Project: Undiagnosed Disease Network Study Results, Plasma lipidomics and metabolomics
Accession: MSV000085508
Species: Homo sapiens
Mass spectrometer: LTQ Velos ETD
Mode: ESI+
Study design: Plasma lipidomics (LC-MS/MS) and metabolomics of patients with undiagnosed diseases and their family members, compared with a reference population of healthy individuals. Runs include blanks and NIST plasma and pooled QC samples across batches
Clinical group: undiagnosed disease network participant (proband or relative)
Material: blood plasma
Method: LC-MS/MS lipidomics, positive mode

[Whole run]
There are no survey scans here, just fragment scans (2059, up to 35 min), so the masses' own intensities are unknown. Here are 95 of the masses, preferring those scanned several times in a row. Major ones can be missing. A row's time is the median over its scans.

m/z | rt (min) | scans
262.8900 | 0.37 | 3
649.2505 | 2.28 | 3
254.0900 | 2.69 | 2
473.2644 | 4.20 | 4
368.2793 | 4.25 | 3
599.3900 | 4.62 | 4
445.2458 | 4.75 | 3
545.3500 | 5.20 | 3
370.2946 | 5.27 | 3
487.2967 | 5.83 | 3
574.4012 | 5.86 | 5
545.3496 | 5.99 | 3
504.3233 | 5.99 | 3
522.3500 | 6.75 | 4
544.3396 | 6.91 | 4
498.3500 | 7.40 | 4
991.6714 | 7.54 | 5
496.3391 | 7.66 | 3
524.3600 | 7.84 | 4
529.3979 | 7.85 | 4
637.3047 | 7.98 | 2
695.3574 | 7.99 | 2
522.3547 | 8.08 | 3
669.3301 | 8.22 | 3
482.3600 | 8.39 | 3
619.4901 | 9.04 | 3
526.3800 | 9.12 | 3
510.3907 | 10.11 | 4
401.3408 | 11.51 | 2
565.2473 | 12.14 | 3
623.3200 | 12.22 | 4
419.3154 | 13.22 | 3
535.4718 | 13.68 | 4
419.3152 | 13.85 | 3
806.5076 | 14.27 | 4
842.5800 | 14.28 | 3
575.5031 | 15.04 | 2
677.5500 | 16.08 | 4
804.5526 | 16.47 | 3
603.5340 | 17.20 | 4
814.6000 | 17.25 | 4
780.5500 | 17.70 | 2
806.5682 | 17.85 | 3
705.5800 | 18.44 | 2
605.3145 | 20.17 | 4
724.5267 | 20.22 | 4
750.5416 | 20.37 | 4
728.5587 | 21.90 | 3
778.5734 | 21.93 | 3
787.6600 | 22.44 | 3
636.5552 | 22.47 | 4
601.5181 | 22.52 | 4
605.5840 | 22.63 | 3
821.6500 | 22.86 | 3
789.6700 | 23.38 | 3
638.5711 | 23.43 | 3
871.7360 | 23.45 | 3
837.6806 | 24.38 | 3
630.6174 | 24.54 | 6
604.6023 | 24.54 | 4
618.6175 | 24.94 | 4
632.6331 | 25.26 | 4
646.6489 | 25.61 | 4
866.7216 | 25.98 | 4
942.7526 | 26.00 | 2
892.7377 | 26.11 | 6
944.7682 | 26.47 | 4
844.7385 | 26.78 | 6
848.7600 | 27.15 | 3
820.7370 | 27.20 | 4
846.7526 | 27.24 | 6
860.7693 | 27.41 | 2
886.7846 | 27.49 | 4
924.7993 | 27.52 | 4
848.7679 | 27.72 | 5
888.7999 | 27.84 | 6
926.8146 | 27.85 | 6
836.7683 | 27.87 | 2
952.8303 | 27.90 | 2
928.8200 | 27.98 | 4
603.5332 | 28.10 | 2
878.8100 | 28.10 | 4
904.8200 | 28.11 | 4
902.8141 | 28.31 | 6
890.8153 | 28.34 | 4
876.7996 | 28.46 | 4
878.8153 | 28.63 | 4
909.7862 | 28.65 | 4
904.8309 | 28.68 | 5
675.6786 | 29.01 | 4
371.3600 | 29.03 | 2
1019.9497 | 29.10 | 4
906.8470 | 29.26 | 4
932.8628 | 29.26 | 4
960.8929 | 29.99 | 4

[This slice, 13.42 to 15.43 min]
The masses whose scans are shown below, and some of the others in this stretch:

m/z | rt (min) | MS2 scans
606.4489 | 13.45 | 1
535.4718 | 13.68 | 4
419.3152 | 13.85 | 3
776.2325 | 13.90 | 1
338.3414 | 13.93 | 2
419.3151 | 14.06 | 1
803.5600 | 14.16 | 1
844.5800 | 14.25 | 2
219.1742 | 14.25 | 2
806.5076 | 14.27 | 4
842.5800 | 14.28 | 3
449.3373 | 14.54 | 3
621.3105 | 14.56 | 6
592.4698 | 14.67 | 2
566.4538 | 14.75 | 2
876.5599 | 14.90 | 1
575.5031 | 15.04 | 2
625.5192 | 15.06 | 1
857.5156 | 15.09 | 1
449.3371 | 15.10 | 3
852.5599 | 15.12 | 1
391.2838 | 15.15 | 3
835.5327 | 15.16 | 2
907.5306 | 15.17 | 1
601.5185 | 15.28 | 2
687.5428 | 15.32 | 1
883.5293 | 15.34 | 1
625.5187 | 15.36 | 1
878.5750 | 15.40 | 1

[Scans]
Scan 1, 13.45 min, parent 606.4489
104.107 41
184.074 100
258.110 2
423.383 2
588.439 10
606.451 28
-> lysophosphatidylcholine; LPC 24:1; C32H64NO7P; [M+H]+.

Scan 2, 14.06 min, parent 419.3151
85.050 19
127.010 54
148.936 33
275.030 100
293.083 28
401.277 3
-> Ion formula probably C26H43O4+. This scan alone may not settle the call. Some main peaks are unassigned, so the spectrum may be mixed.

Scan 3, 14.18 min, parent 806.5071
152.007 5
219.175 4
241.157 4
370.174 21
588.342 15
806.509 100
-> Tentatively CC(C)Cc1cc(Cn2c(=O)n(Cc3cc(CC(C)C)c(O)c(C(C)(C)C)c3)c(=O)n(Cc3cc(CC(C)C)c(O)c(C(C)(C)C)c3)c2=O)cc(C(C)(C)C)c1O or a related isomer (C48H69N3O6, [M+Na]+). (p = 0.51)

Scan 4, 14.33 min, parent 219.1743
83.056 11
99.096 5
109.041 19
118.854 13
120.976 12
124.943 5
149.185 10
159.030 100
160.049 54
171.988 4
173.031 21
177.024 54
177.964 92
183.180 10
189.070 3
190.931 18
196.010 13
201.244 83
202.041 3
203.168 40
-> Ion formula probably C15H23O+. This scan alone may not settle the call. Some main peaks are unassigned, so the spectrum may be mixed.

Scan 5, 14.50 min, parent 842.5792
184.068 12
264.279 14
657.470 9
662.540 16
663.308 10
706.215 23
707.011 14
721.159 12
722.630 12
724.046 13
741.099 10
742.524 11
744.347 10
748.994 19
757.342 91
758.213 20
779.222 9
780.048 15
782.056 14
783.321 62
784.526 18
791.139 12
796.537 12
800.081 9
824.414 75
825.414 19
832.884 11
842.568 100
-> Neutral losses: C2H6O to 796.537. Ion formula probably C50H76N5O6+. This ion alone may not settle the call. Some main peaks are unassigned, so the spectrum may be mixed.

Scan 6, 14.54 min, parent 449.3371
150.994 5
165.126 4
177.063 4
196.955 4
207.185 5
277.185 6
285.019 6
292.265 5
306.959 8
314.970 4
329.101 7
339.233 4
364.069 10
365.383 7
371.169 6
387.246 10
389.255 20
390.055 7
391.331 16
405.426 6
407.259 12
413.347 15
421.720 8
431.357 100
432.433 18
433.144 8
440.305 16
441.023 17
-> Ion formula probably C26H45N2O4+. This scan alone may not settle the call. Some main peaks are unassigned, so the spectrum may be mixed.

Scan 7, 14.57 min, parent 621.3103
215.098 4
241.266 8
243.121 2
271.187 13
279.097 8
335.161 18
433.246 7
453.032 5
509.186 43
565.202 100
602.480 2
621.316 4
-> Composition C33H51O7P2+; not identified further. This scan alone may not settle the call. Some main peaks are unassigned, so the spectrum may be mixed.

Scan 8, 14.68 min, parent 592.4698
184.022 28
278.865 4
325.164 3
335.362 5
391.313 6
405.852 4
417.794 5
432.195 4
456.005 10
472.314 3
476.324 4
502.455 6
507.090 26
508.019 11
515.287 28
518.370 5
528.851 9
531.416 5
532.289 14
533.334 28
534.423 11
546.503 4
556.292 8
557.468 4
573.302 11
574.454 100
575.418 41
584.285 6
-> Composition C32H67NO6P+; not identified further. This scan alone may not settle the call. Some main peaks are unassigned, so the spectrum may be mixed.

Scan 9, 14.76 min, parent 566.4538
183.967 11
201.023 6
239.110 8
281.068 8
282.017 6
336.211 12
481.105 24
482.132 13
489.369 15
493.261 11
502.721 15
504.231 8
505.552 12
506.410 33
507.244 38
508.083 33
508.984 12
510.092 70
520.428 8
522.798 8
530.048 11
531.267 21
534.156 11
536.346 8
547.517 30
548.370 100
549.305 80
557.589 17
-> Composition C30H65NO6P+; not identified further. This scan alone may not settle the call. Some main peaks are unassigned, so the spectrum may be mixed.

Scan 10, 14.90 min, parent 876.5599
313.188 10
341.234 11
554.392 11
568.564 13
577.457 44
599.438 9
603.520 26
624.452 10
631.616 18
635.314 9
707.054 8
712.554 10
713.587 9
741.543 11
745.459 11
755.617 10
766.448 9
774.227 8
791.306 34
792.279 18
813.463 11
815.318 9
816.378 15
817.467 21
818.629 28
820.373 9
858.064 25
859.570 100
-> Ion formula probably C45H83NO13P+. This scan alone may not settle the call.

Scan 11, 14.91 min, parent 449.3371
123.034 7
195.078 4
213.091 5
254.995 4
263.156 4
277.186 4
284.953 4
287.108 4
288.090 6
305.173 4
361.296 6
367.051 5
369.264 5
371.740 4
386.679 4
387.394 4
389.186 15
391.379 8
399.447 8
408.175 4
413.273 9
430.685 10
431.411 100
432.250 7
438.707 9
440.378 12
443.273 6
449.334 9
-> Composition C26H45N2O4+; not identified further. This scan alone may not settle the call. Some main peaks are unassigned, so the spectrum may be mixed.

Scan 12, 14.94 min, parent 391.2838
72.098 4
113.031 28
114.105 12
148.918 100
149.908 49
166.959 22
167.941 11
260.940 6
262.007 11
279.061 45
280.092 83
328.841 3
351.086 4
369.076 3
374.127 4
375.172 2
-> Ion formula probably C24H39O4+. This scan alone may not settle the call. Some main peaks are unassigned, so the spectrum may be mixed.

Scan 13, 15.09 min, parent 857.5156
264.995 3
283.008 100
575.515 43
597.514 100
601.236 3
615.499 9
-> Ion C43H79NaO13P+, likely [M+Na]+ of C43H79O13P; structure open. This scan alone may not settle the call. (p = 0.73)

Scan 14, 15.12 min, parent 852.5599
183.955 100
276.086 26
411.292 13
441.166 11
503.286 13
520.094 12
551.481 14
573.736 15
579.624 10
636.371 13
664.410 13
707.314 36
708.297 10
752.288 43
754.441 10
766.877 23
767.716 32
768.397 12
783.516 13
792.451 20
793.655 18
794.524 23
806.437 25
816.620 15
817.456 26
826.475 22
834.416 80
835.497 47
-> Elutes with scan 13, and the two masses fit one molecule, C43H79O13P, as [M+Na]+ there and [M+NH4]+ here. The ion is then C43H83NO13P+.

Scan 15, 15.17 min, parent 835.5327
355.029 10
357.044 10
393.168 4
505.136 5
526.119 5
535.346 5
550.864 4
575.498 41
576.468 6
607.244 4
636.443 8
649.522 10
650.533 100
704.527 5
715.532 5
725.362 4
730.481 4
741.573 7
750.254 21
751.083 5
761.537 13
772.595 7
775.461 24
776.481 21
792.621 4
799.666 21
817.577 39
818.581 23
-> Elutes with scan 13, and together they fit one molecule, C43H79O13P, as [M+Na]+ there and [M+H]+ here. The ion is then C43H80O13P+.

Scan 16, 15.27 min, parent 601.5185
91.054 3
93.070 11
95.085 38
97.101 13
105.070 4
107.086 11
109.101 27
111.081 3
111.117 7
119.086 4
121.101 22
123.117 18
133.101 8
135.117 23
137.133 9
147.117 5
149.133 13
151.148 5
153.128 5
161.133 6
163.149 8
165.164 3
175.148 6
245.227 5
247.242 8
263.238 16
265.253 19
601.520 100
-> Ion C39H69O4+, likely [M+H-H2O]+ of C39H70O5; structure open. (p = 0.84)

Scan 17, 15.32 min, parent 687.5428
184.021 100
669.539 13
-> Composition C38H76N2O6P+; not identified further. This scan alone may not settle the call. Some main peaks are unassigned, so the spectrum may be mixed.

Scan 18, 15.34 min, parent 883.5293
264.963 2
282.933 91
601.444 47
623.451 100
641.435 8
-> Likely the lipid PI 36:3 (C45H81O13P, [M+Na]+). This scan alone may not settle the call. (p = 0.75)

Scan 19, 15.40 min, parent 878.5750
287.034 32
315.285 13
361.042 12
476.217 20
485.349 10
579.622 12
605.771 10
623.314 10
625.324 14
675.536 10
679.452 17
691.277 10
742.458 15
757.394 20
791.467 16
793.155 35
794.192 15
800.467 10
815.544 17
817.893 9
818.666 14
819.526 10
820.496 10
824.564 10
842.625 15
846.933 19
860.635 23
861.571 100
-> Elutes with scan 18, and together they fit one molecule, C45H81O13P, as [M+Na]+ there and [M+NH4]+ here. That would make the ion C45H85NO13P+.

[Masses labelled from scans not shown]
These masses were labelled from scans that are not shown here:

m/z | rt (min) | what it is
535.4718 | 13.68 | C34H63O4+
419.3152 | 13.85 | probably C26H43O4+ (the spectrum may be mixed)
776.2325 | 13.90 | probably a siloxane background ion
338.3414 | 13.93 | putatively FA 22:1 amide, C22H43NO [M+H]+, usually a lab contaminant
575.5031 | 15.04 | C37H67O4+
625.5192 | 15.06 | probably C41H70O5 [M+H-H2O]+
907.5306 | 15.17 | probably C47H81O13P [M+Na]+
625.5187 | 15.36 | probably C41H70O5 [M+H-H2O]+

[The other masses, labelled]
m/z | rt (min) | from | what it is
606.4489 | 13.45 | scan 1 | LPC 24:1, C32H64NO7P [M+H]+
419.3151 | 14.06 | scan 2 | tentatively C26H43O4+ (the spectrum may be mixed)
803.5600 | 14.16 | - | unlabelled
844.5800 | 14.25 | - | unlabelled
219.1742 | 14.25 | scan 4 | tentatively C15H23O+ (the spectrum may be mixed)
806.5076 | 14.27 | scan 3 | tentatively CC(C)Cc1cc(Cn2c(=O)n(Cc3cc(CC(C)C)c(O)c(C(C)(C)C)c3)c(=O)n(Cc3cc(CC(C)C)c(O)c(C(C)(C)C)c3)c2=O)cc(C(C)(C)C)c1O or an isomer, C48H69N3O6 [M+Na]+, usually a lab contaminant
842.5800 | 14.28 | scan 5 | tentatively C50H76N5O6+ (the spectrum may be mixed)
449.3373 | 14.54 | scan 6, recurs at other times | tentatively C26H45N2O4+ (the spectrum may be mixed) (perhaps background, or a peak's tail)
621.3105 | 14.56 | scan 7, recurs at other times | probably C33H51O7P2+ (the spectrum may be mixed) (perhaps background, or a peak's tail)
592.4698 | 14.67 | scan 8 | probably C32H67NO6P+ (the spectrum may be mixed)
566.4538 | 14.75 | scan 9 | probably C30H65NO6P+ (the spectrum may be mixed)
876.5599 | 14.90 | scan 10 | tentatively C45H83NO13P+
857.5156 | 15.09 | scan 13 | probably C43H79O13P [M+Na]+
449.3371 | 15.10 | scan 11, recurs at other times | probably C26H45N2O4+ (the spectrum may be mixed) (perhaps background, or a peak's tail)
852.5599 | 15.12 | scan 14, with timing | probably [M+NH4]+ of the molecule that gives 857.5156 (C43H79O13P)
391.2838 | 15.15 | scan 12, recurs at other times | tentatively C24H39O4+ (the spectrum may be mixed) (perhaps background, or a peak's tail)
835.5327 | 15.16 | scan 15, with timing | probably [M+H]+ of the molecule that gives 857.5156 (C43H79O13P)
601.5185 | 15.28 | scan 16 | probably C39H70O5 [M+H-H2O]+
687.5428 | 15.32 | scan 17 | probably C38H76N2O6P+ (the spectrum may be mixed)
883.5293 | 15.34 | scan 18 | likely PI 36:3, C45H81O13P [M+Na]+
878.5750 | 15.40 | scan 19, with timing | probably [M+NH4]+ of the molecule that gives 883.5293 (likely PI 36:3)

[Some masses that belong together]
- At 15.09 min, 3 masses probably come from one molecule, C43H79O13P: 857.5156 [M+Na]+, 835.5327 [M+H]+ and 852.5599 [M+NH4]+.
- At 15.34 min, 2 masses probably come from one molecule, likely PI 36:3 (C45H81O13P): 883.5293 [M+Na]+ and 878.5750 [M+NH4]+.